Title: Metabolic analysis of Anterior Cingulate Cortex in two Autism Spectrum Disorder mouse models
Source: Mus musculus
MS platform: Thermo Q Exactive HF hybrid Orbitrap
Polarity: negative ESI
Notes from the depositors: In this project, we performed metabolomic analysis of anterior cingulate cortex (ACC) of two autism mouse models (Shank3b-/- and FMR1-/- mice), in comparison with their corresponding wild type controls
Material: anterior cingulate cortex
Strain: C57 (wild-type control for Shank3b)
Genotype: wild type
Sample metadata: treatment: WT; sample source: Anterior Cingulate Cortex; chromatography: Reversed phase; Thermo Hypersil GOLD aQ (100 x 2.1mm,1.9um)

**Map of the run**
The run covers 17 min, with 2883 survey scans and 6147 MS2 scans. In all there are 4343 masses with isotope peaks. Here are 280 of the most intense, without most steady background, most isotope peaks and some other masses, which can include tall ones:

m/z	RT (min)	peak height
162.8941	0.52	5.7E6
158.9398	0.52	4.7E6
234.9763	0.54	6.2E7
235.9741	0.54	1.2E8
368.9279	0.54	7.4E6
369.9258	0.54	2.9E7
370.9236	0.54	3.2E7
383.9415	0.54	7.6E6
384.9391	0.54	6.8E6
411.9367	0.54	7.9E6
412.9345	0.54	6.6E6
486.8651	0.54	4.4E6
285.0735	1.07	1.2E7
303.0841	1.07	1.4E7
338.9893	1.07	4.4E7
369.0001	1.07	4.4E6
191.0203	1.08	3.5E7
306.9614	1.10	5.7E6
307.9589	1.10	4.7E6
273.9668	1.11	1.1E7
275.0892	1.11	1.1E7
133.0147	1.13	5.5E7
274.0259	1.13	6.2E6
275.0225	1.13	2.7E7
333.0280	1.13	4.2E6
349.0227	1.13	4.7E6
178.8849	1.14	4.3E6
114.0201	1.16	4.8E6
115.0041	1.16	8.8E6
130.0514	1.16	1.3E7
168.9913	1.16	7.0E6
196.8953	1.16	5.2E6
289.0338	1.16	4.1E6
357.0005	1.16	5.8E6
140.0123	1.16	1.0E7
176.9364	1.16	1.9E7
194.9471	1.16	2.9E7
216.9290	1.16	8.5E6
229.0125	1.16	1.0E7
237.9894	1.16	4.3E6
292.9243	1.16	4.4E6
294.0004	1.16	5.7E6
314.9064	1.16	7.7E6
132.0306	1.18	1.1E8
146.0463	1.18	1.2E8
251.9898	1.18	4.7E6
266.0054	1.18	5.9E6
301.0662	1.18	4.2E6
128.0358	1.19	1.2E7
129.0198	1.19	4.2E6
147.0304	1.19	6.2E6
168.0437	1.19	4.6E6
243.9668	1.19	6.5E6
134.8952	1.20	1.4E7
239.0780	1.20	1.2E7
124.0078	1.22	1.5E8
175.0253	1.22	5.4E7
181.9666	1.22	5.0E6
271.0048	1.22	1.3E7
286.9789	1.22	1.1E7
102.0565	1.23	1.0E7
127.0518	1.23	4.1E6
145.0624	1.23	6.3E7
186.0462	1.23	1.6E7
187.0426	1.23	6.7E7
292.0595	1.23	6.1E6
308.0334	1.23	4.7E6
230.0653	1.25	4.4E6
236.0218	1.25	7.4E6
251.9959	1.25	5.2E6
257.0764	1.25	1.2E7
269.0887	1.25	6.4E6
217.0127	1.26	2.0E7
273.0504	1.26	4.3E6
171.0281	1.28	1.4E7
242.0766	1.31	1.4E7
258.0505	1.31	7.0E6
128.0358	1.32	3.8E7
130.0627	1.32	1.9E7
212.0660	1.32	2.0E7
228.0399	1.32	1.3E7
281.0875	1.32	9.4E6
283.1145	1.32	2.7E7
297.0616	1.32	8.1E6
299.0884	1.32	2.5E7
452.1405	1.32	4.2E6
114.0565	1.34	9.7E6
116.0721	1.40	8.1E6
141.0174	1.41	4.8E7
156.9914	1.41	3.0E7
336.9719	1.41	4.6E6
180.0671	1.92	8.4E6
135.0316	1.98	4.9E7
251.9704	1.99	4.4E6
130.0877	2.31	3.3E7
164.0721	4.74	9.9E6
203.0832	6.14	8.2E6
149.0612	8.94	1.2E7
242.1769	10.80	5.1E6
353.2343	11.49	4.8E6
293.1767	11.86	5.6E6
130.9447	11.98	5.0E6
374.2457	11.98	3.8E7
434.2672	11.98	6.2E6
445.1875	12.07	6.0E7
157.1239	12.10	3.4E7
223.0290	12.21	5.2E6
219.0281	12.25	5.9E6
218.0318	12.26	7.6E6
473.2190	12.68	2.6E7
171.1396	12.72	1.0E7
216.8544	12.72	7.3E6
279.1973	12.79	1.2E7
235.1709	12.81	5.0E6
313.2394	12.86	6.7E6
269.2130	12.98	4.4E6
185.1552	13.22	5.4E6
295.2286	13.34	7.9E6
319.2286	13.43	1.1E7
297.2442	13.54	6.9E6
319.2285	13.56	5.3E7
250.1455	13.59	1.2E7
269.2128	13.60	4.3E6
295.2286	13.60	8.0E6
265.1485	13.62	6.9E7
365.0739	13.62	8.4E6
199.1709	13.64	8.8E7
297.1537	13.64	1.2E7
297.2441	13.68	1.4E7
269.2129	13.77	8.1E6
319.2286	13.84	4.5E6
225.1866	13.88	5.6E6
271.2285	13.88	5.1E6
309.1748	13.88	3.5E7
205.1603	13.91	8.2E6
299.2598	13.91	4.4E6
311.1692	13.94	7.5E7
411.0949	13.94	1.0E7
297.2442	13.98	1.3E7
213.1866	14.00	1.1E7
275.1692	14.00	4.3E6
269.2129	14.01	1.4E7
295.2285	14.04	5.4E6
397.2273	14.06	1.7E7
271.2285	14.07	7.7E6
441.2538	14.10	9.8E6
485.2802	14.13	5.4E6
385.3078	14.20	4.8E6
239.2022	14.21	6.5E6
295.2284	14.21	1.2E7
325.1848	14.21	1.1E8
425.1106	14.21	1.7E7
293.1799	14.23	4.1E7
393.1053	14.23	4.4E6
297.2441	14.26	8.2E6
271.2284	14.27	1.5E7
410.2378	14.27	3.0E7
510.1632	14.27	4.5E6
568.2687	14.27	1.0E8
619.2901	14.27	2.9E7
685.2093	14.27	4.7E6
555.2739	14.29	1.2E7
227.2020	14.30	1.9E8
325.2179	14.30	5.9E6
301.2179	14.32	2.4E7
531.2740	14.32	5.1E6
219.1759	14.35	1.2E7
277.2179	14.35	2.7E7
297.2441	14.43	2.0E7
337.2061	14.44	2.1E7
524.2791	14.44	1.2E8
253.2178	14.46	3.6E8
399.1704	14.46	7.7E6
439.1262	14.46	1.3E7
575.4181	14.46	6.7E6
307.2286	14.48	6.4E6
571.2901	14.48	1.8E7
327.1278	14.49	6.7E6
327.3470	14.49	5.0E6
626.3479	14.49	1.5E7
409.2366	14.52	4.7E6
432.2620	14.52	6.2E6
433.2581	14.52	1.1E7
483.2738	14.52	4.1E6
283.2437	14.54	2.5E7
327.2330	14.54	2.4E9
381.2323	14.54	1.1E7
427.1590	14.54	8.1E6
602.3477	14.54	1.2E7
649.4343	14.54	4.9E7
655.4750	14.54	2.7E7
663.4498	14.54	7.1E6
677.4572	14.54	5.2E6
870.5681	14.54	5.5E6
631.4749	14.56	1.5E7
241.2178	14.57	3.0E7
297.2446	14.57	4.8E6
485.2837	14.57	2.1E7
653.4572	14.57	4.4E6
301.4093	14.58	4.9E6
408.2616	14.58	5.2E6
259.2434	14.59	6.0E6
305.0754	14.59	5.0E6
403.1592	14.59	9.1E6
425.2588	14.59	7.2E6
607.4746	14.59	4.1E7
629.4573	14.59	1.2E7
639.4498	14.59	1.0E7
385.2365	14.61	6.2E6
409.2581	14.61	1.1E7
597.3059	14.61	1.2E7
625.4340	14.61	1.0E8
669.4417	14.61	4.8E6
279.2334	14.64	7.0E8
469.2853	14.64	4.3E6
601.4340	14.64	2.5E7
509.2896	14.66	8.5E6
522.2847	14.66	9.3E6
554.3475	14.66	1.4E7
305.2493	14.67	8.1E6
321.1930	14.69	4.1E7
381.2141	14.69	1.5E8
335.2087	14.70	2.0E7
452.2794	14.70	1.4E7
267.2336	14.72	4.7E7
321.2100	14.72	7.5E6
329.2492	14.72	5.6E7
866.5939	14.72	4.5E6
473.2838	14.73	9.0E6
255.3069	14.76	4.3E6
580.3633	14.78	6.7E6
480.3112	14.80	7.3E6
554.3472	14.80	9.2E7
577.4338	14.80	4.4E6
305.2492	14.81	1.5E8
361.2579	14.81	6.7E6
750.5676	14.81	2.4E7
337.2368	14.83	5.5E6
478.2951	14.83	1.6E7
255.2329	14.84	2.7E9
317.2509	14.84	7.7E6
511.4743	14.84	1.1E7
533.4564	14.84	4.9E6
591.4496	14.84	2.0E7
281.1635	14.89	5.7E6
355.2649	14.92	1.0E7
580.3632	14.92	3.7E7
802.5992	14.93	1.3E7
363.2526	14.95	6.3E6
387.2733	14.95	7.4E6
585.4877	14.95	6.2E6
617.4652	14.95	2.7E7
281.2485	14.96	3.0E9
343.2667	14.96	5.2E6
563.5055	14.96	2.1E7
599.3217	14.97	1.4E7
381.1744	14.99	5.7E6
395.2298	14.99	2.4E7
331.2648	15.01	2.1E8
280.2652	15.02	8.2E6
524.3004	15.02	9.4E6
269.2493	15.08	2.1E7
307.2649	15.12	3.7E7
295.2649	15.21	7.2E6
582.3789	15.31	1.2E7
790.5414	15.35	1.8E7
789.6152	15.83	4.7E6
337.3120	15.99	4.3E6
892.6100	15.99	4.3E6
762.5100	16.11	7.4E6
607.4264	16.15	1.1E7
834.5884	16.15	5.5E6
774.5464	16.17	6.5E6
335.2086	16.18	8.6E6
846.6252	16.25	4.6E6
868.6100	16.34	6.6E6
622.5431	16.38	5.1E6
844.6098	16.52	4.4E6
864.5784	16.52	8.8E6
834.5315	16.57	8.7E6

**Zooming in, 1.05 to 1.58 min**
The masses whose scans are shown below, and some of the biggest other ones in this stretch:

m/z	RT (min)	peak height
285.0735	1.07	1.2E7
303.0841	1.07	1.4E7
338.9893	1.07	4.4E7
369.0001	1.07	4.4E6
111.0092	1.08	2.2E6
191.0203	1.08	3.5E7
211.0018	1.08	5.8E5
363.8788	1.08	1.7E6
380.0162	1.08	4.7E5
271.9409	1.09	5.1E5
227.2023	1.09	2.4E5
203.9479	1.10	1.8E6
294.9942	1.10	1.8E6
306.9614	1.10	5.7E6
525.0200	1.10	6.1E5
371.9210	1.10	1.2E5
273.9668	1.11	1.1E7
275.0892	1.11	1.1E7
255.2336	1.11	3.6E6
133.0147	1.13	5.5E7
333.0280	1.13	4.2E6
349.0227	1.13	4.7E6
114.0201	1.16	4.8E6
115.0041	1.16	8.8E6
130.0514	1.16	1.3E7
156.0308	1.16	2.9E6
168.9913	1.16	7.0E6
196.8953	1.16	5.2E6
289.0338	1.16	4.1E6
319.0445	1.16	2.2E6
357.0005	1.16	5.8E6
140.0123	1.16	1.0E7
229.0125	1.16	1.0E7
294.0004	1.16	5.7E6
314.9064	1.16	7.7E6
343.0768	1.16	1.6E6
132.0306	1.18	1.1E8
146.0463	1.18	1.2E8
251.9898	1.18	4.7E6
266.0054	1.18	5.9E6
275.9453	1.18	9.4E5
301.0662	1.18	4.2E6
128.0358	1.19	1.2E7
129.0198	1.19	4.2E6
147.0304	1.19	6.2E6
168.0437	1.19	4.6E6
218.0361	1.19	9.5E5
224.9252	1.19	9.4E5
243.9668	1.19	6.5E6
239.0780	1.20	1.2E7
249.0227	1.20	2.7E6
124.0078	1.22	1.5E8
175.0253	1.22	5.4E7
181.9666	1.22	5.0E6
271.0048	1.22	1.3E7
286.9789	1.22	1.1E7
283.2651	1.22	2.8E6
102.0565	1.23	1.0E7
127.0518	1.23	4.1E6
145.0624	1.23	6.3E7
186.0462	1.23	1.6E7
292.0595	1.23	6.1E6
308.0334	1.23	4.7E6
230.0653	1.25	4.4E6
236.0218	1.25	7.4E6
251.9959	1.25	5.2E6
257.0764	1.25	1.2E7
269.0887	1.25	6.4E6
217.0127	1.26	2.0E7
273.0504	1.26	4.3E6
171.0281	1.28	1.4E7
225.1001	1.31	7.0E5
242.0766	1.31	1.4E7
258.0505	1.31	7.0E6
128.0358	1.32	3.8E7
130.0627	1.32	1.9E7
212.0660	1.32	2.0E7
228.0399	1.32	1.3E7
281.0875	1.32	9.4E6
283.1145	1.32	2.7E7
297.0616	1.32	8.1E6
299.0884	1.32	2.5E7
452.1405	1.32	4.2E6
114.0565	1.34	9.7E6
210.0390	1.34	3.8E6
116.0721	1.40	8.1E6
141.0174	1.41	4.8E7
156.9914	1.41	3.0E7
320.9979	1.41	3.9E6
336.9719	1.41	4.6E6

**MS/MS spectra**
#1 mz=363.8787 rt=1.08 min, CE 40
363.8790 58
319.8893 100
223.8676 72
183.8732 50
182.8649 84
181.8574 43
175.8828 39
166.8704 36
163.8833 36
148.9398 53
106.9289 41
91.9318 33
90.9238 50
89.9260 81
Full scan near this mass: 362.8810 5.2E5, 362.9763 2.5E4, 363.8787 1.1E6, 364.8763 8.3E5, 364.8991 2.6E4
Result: Reads as inorganic or metal-containing ion.

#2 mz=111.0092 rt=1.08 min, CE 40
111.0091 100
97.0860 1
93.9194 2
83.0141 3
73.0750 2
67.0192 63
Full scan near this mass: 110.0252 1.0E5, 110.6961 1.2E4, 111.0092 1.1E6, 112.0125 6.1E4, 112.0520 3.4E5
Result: C5H3O3-; most likely C5H4O3 as [M-H]-. No structure assigned.
Candidates for C5H4O3 [M-H]-, with the chance of each: 3-Furoic acid, O=C(O)c1ccoc1, p=0.14 | Itaconic anhydride, C=C1CC(=O)OC1=O, p=0.06 | 5-oxo-2H-furan-3-carbaldehyde, O=CC1=CC(=O)OC1, p=0.05 | 2-Furoic acid, O=C(O)c1ccco1, p=0.03 | something else, p=0.72
Fragment ions: 67.0192 C4H3O- loss of CO2 | 83.0141 C4H3O2- loss of CO | 111.0091 C5H3O3- (precursor)

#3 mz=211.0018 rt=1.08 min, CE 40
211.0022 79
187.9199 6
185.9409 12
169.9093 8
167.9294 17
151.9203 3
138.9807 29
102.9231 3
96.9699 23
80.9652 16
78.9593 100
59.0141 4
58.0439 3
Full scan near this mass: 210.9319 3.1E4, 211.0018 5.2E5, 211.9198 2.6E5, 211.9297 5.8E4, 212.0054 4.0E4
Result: C5H8O7P-; most likely C5H9O7P as [M-H]-. No structure assigned.
Fragment ions: 59.0141 C2H3O2- | 78.9593 O3P- | 96.9699 H2O4P- | 138.9807 C2H4O5P- loss of C3H4O2 | 211.0022 C5H8O7P- (precursor)

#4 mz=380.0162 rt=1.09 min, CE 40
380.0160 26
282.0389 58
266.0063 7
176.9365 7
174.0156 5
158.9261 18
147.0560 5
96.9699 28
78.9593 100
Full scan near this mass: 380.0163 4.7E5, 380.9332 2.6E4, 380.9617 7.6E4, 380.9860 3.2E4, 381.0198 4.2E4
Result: Ion formula C8H16NO12P2-; adduct and structure open.
Fragment ions: 78.9593 O3P- | 96.9699 H2O4P- | 282.0389 C8H13NO8P- loss of H3PO4 | 380.0160 C8H16NO12P2- (precursor)

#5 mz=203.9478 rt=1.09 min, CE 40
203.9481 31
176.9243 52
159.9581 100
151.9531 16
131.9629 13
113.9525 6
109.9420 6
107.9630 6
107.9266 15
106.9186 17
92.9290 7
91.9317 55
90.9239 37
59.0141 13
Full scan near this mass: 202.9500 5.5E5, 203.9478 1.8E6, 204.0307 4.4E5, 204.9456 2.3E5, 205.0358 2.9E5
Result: Reads as inorganic or metal-containing ion.

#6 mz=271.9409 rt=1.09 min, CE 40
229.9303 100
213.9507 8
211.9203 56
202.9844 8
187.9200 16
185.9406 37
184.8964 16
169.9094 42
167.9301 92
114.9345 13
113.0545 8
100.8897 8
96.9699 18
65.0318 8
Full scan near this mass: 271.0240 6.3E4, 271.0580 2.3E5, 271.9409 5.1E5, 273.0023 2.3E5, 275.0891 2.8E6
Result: Reads as inorganic or metal-containing ion.

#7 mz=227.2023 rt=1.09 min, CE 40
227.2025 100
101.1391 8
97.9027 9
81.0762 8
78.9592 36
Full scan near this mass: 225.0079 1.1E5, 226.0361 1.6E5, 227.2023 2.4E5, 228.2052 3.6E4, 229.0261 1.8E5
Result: Ion formula C14H27O2-; adduct and structure open.

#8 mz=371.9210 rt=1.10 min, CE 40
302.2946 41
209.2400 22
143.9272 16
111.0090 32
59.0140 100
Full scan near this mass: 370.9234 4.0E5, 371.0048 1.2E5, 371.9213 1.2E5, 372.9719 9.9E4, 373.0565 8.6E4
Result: Unassigned.

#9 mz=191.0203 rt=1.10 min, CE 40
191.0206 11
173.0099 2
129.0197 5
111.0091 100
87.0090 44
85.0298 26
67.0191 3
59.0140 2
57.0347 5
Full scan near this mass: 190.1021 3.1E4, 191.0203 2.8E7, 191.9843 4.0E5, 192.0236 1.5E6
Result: Putatively Citric acid (C6H8O7, [M-H]-): O=C(O)CC(O)(CC(=O)O)C(=O)O.
Fragment ions: 57.0347 C3H5O- | 85.0298 C4H5O2- | 87.0090 C3H3O3- | 111.0091 C5H3O3- loss of CH4O4 | 129.0197 C5H5O4- loss of CH2O3 | 173.0099 C6H5O6- loss of H2O | 191.0206 C6H7O7- (precursor)

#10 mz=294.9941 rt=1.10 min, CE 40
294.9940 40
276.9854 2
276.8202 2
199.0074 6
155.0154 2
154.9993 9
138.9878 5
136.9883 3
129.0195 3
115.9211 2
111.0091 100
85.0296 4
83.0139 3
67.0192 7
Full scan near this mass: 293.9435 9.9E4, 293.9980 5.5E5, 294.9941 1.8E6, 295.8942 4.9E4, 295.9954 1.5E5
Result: Unassigned.

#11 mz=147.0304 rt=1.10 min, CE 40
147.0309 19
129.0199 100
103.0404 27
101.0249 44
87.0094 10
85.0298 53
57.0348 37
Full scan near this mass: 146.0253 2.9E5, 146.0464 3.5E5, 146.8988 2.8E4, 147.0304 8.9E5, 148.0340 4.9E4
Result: Ion formula C5H7O5-; adduct and structure open. Likely class: Hydroxy acids and derivatives.
Fragment ions: 57.0348 C3H5O- loss of C2H2O4 | 85.0298 C4H5O2- loss of CH2O3 | 87.0094 C3H3O3- loss of C2H4O2 | 101.0249 C4H5O3- loss of CH2O2 | 103.0404 C4H7O3- loss of CO2 | 129.0199 C5H5O4- loss of H2O | 147.0309 C5H7O5- (precursor)

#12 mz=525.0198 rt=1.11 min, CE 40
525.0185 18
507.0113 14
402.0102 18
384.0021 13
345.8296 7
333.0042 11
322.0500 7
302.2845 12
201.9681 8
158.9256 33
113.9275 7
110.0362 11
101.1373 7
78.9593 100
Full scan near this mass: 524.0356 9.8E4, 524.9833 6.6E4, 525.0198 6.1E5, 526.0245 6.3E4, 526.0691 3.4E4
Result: C11H20N4O14P3-; most likely C11H21N4O14P3 as [M-H]-. No structure assigned. Likely class: Pyrimidine nucleotides.
Candidates for C11H21N4O14P3 [M-H]-, with the chance of each: NCCOP(=O)(O)OP(=O)(O)OP(=O)(O)OCC1OC(n2ccc(N)nc2=O)C(O)C1O (in silico), p=0.20 | NCCOP(=O)(OCC1OC(n2ccc(N)nc2=O)C(O)C1O)OP(=O)(O)OP(=O)(O)O (in silico), p=0.04 | something else, p=0.76
Fragment ions: 78.9593 O3P- | 110.0362 C4H4N3O- | 201.9681 C2H6NO6P2- | 333.0042 C3H16N2O10P3- | 384.0021 C9H12N3O10P2- | 507.0113 C11H18N4O13P3- loss of H2O | 525.0185 C11H20N4O14P3- (precursor)

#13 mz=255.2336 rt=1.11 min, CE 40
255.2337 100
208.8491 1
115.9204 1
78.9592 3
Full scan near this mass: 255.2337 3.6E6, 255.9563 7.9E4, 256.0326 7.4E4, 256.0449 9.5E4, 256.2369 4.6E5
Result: Ion formula C16H31O2-; adduct and structure open.

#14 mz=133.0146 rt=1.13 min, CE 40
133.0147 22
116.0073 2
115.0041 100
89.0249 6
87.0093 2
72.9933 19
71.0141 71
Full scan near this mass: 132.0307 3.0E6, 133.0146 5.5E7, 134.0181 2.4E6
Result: Ion formula C4H5O5-; adduct and structure open.
Fragment ions: 71.0141 C3H3O2- loss of CH2O3 | 72.9933 C2HO3- loss of C2H4O2 | 89.0249 C3H5O3- loss of CO2 | 115.0041 C4H3O4- loss of H2O | 133.0147 C4H5O5- (precursor)

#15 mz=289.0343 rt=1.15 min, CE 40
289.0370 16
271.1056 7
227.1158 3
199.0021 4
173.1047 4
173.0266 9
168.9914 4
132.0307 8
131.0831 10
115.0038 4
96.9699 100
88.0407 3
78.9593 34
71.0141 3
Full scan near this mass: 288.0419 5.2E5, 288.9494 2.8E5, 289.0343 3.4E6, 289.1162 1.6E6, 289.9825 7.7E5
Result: C7H14O10P-; most likely C7H15O10P as [M-H]-. No structure assigned.
Candidates for C7H15O10P [M-H]-, with the chance of each: Sedoheptulose 7-phosphate, O=C(CO)C(O)C(O)C(O)C(O)COP(=O)(O)O, p=0.49 | O=P(O)(O)OCC1OC(O)(CO)C(O)C(O)C1O, p=0.04 | something else, p=0.47
Fragment ions: 78.9593 O3P- | 96.9699 H2O4P- | 199.0021 C4H8O7P- loss of C3H6O3 | 289.0370 C7H14O10P- (precursor)

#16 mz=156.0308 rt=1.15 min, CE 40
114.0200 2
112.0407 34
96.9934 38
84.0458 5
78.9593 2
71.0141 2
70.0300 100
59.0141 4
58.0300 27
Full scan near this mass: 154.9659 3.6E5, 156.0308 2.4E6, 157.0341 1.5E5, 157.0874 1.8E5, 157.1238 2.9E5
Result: Ion formula C6H6NO4-; adduct and structure open.
Fragment ions: 58.0300 C2H4NO- loss of C4H2O3 | 59.0141 C2H3O2- loss of C4H3NO2 | 70.0300 C3H4NO- loss of C3H2O3 | 84.0458 C4H6NO- loss of C2O3 | 96.9934 C4HO3- loss of C2H5NO | 112.0407 C5H6NO2- loss of CO2

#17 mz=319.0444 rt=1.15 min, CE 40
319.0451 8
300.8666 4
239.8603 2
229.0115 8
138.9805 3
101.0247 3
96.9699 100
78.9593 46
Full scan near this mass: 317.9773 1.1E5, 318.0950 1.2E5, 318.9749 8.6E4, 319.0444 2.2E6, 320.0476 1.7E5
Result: C8H16O11P-; most likely C8H17O11P as [M-H]-. No structure assigned.
Candidates for C8H17O11P [M-H]-, with the chance of each: O=C(C(O)C(O)COP(=O)(O)O)C(O)C(O)C(O)CO (in silico), p=0.09 | O=P(O)(O)OC1OC(C(O)C(O)CO)C(O)C(O)C1O, p=0.04 | something else, p=0.87
Fragment ions: 78.9593 O3P- | 96.9699 H2O4P- | 319.0451 C8H16O11P- (precursor)

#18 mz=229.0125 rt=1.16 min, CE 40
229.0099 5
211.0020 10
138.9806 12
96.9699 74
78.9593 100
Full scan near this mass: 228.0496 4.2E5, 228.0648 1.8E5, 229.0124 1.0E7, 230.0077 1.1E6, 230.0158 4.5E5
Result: Ion formula C5H10O8P-; adduct and structure open.
Fragment ions: 78.9593 O3P- | 96.9699 H2O4P- | 138.9806 C2H4O5P- loss of C3H6O3 | 211.0020 C5H8O7P- loss of H2O | 229.0099 C5H10O8P- (precursor)

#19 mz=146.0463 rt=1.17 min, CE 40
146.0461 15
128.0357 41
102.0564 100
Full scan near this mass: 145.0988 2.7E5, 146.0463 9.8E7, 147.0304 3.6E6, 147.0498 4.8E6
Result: Ion formula C5H8NO4-; adduct and structure open.
Fragment ions: 102.0564 C4H8NO2- loss of CO2 | 128.0357 C5H6NO3- loss of H2O | 146.0461 C5H8NO4- (precursor)

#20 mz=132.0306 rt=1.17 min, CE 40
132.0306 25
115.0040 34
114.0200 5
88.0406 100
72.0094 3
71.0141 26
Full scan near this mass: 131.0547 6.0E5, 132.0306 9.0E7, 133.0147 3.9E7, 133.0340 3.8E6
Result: Ion formula C4H6NO4-; adduct and structure open.
Fragment ions: 71.0141 C3H3O2- loss of CH3NO2 | 88.0406 C3H6NO2- loss of CO2 | 114.0200 C4H4NO3- loss of H2O | 115.0040 C4H3O4- loss of NH3 | 132.0306 C4H6NO4- (precursor)

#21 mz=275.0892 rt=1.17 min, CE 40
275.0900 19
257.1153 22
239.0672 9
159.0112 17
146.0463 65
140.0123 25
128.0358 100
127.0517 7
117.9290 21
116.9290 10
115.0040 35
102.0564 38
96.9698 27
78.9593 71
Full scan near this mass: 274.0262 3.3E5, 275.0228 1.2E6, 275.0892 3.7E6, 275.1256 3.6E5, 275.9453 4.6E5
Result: Ion formula C10H15N2O7-; adduct and structure open. Likely class: Carboxylic acids and derivatives.
Fragment ions: 102.0564 C4H8NO2- | 115.0040 C4H3O4- | 127.0517 C5H7N2O2- | 128.0358 C5H6NO3- | 140.0123 C6H4O4-• | 146.0463 C5H8NO4- | 239.0672 C10H11N2O5- loss of 2 H2O | 275.0900 C10H15N2O7- (precursor)

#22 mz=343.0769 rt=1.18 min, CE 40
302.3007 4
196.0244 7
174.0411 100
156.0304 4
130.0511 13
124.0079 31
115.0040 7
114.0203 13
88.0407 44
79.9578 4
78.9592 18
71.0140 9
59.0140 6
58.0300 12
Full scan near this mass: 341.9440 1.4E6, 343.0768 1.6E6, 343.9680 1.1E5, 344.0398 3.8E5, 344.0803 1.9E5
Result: Ion formula C11H16N2NaO9-; adduct and structure open. Another ion of the same compound would help confirm this.
Fragment ions: 58.0300 C2H4NO- | 59.0140 C2H3O2- | 71.0140 C3H3O2- | 88.0407 C3H6NO2- | 114.0203 C4H4NO3- | 115.0040 C4H3O4- | 130.0511 C5H8NO3- | 174.0411 C6H8NO5-

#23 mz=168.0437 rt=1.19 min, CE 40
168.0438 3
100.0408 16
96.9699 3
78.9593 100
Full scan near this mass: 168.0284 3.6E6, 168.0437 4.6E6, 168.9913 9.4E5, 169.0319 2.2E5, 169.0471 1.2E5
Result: C4H11NO4P-; most likely C4H12NO4P as [M-H]-. No structure assigned. Likely class: Organic phosphoric acids and derivatives.
Candidates for C4H12NO4P [M-H]-, with the chance of each: Demanyl phosphate, CN(C)CCOP(=O)(O)O, p=0.34 | 2-(ethylamino)ethyl dihydrogen phosphate, CCNCCOP(=O)(O)O, p=0.05 | something else, p=0.61
Fragment ions: 78.9593 O3P- loss of C4H11NO | 168.0438 C4H11NO4P- (precursor)

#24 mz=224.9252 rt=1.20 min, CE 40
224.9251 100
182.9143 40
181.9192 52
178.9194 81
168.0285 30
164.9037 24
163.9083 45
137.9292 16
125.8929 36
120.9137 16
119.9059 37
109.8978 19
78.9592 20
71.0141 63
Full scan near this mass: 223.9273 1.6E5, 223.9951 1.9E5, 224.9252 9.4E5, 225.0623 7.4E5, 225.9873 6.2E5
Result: Reads as inorganic or metal-containing ion.

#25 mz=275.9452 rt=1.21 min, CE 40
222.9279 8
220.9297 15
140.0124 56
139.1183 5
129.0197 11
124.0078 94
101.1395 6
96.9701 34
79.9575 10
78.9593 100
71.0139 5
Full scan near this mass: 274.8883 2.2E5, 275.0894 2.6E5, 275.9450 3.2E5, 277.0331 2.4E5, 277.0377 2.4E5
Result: Unknown. The spectrum may be mixed.

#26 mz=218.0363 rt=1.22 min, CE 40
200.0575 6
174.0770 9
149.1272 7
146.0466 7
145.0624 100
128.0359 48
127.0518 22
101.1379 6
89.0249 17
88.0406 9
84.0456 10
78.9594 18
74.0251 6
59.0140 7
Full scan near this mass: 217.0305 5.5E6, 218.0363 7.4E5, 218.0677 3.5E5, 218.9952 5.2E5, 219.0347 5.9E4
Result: No annotation.

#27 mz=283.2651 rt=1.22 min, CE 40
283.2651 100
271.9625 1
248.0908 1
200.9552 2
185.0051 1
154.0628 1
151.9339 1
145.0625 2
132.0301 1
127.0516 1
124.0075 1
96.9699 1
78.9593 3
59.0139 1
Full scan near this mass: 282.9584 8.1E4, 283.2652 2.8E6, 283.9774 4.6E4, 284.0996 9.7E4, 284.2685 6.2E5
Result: Ion formula probably C18H35O2-.

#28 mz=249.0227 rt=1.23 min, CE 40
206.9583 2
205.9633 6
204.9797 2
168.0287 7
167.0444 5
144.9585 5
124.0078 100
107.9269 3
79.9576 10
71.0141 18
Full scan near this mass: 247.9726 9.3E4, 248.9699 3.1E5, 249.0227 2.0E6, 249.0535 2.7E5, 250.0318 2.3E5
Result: Ion formula C4H13N2O6S2-; adduct and structure open.
Fragment ions: 71.0141 C3H3O2- | 124.0078 C2H6NO3S-

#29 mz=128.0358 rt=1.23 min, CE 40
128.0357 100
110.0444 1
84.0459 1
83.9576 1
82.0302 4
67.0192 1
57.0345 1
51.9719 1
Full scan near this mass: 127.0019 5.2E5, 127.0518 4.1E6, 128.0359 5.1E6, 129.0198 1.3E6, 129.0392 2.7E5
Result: Comes out with scan 19, which has this ion among its fragments, so it may be a piece formed before the scan. Going by this scan only: Ion formula C5H6NO3-; adduct and structure open.
Fragment ions: 57.0345 C3H5O- loss of C2HNO2 | 67.0192 C4H3O- loss of CH3NO2 | 82.0302 C4H4NO- loss of CH2O2 | 84.0459 C4H6NO- loss of CO2 | 128.0357 C5H6NO3- (precursor)

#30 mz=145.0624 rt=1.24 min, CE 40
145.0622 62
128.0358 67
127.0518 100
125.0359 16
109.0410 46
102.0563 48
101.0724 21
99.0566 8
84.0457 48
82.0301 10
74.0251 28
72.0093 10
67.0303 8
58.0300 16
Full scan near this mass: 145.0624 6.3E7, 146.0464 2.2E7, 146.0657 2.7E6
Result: Glutamine, C5H10N2O3, [M-H]-, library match (level 2). SMILES NC(=O)CCC(N)C(=O)O.
Fragment ions: 58.0300 C2H4NO- loss of C3H5NO2 | 67.0303 C3H3N2- loss of C2H6O3 | 72.0093 C2H2NO2- loss of C3H7NO | 74.0251 C2H4NO2- glycinate | 82.0301 C4H4NO- loss of CH5NO2 | 84.0457 C4H6NO- loss of CH3NO2 | 99.0566 C4H7N2O- loss of CH2O2 | 101.0724 C4H9N2O- loss of CO2 | 102.0563 C4H8NO2- loss of HNCO | 109.0410 C5H5N2O- loss of 2 H2O | 127.0518 C5H7N2O2- loss of H2O | 128.0358 C5H6NO3- loss of NH3 | 145.0622 C5H9N2O3- (precursor)

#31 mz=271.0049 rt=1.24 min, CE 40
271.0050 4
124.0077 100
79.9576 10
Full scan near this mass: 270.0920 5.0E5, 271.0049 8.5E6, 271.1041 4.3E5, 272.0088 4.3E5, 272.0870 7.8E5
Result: Ion formula C4H12N2NaO6S2-; adduct and structure open. Another ion of the same compound would help confirm this.
Fragment ions: 124.0077 C2H6NO3S- | 271.0050 C4H12N2NaO6S2- (precursor)

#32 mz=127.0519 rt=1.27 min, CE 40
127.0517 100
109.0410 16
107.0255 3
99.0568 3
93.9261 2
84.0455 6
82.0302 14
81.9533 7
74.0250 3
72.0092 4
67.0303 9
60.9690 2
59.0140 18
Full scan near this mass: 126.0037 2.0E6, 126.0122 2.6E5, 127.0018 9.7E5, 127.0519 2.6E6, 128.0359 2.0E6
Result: Comes out with scan 30, and together they fit one molecule, C5H10N2O3, as [M-H]- there and [M-H-H2O]- here. So this ion is probably C5H7N2O2-.
Fragment ions: 59.0140 C2H3O2- loss of C3H4N2 | 67.0303 C3H3N2- loss of C2H4O2 | 72.0092 C2H2NO2- loss of C3H5N | 74.0250 C2H4NO2- loss of C3H3N | 82.0302 C4H4NO- loss of CH3NO | 84.0455 C4H6NO- loss of HNCO | 99.0568 C4H7N2O- loss of CO | 109.0410 C5H5N2O- loss of H2O | 127.0517 C5H7N2O2- (precursor)

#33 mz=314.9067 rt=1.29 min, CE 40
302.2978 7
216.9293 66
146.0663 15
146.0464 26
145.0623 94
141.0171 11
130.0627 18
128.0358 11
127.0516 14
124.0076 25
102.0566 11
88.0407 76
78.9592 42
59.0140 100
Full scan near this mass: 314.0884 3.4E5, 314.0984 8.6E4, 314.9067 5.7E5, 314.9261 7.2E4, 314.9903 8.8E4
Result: Mass differences fit H3PO4 to 216.9293.

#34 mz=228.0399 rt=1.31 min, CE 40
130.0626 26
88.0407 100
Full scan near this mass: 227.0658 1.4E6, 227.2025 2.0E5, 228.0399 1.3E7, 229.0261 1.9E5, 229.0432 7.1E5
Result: Ion formula C4H11N3O6P-; adduct and structure open. Another ion of the same compound would help confirm this.
Fragment ions: 88.0407 C3H6NO2- | 130.0626 C4H8N3O2- loss of H3PO4

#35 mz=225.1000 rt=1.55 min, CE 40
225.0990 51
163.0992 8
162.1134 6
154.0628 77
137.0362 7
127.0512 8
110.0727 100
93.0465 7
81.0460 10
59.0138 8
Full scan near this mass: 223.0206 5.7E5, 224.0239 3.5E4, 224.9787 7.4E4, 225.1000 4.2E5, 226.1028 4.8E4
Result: C9H13N4O3-; most likely C9H14N4O3 as [M-H]-. No structure assigned.
Candidates for C9H14N4O3 [M-H]-, with the chance of each: Alanylhistidine, CC(N)C(=O)NC(Cc1cnc[nH]1)C(=O)O, p=0.42 | Carnosine, NCCC(=O)NC(Cc1cnc[nH]1)C(=O)O, p=0.34 | something else, p=0.24
Fragment ions: 59.0138 C2H3O2- | 81.0460 C4H5N2- | 93.0465 C5H5N2- | 110.0727 C5H8N3- | 127.0512 C5H7N2O2- loss of C4H6N2O | 137.0362 C6H5N2O2- loss of C3H8N2O | 154.0628 C6H8N3O2- loss of C3H5NO | 163.0992 C8H11N4- loss of CH2O3 | 225.0990 C9H13N4O3- (precursor)

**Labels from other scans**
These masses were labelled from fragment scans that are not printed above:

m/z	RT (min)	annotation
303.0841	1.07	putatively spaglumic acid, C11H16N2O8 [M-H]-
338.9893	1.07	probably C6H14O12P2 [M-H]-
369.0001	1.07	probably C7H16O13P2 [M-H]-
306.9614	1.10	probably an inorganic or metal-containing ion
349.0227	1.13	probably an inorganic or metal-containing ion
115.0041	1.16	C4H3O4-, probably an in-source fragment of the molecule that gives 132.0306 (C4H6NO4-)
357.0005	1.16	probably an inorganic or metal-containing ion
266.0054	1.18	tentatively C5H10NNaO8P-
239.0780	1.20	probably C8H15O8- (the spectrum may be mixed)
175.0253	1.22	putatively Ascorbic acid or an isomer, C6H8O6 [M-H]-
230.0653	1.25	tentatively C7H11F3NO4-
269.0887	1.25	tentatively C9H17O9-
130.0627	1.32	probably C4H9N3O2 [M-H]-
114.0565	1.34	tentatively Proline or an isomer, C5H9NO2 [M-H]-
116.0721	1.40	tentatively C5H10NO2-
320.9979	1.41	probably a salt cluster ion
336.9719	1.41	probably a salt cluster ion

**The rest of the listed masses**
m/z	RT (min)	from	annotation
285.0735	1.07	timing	probably [M-H-H2O]- of the molecule that gives 303.0841 (putatively spaglumic acid)
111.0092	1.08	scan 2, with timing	C5H3O3-, probably an in-source fragment of the molecule that gives 191.0203 (putatively Citric acid)
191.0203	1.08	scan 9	putatively Citric acid, C6H8O7 [M-H]-
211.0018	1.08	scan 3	probably C5H9O7P [M-H]-
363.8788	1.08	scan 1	probably an inorganic or metal-containing ion
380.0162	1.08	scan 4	C8H16NO12P2-
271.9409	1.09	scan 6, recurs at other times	probably an inorganic or metal-containing ion (perhaps background, or a peak's tail)
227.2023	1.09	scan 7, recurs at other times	probably C14H27O2- (perhaps background, or a peak's tail)
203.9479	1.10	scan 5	probably an inorganic or metal-containing ion
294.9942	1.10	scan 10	no label
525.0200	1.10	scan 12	probably C11H21N4O14P3 [M-H]-
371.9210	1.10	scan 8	no label
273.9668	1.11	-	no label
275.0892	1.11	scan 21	C10H15N2O7-
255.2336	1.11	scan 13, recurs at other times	probably C16H31O2- (perhaps background, or a peak's tail)
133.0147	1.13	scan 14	C4H5O5-, which with 168.9913 fits [M-H]- of C4H6O5
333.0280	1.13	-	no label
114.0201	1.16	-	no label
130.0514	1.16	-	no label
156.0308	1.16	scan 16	C6H6NO4-
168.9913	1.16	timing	probably [M+Cl]- of the molecule that gives 133.0147 (C4H6O5)
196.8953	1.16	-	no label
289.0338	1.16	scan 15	probably C7H15O10P [M-H]-
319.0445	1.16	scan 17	probably C8H17O11P [M-H]-
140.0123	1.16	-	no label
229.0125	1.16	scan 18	C5H10O8P-
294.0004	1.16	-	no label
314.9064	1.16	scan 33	no label
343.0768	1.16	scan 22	probably C11H16N2NaO9-
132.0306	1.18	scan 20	C4H6NO4-
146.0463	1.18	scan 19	C5H8NO4-
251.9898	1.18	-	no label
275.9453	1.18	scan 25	no label
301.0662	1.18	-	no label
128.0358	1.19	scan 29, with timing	C5H6NO3-, probably an in-source fragment of the molecule that gives 146.0463 (C5H8NO4-)
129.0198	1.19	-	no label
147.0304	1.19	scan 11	C5H7O5-
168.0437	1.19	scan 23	probably C4H12NO4P [M-H]-
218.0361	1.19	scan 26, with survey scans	probably an isotope peak of 215.0335
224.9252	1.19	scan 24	probably an inorganic or metal-containing ion
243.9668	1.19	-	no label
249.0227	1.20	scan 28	C4H13N2O6S2-
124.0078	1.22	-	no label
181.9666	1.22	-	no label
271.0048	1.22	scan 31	probably C4H12N2NaO6S2-
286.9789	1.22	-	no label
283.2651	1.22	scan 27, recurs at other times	tentatively C18H35O2- (perhaps background, or a peak's tail)
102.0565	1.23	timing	probably an in-source fragment of the molecule that gives 145.0624 (putatively Glutamine)
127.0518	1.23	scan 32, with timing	probably [M-H-H2O]- of the molecule that gives 145.0624 (putatively Glutamine)
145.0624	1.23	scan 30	putatively Glutamine, C5H10N2O3 [M-H]-
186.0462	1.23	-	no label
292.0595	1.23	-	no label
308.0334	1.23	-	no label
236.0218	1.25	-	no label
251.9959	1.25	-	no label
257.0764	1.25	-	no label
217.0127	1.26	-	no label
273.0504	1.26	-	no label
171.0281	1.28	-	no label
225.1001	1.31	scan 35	probably C9H14N4O3 [M-H]-
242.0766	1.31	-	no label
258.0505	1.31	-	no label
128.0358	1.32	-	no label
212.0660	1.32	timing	probably [M-H+CH3COONa]- of the molecule that gives 130.0627 (C4H9N3O2)
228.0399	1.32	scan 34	probably C4H11N3O6P-
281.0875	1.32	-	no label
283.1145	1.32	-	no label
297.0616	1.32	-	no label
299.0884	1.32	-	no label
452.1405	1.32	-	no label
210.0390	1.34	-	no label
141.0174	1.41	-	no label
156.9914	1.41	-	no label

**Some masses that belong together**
- At 1.07 min, 2 masses probably come from one molecule, putatively spaglumic acid (C11H16N2O8): 303.0841 [M-H]- and 285.0735 [M-H-H2O]-.
- At 1.08 min, 2 masses probably come from one molecule, putatively Citric acid (C6H8O7): 191.0203 [M-H]- and 111.0092 fragment.
- At 1.13 min, 2 masses probably come from one molecule, C4H6O5: 133.0147 [M-H]- and 168.9913 [M+Cl]-.
- At 1.23 min, 3 masses probably come from one molecule, putatively Glutamine (C5H10N2O3): 145.0624 [M-H]-, 127.0518 [M-H-H2O]- and 102.0565 fragment.
- At 1.32 min, 2 masses probably come from one molecule, C4H9N3O2: 130.0627 [M-H]- and 212.0660 [M-H+CH3COONa]-.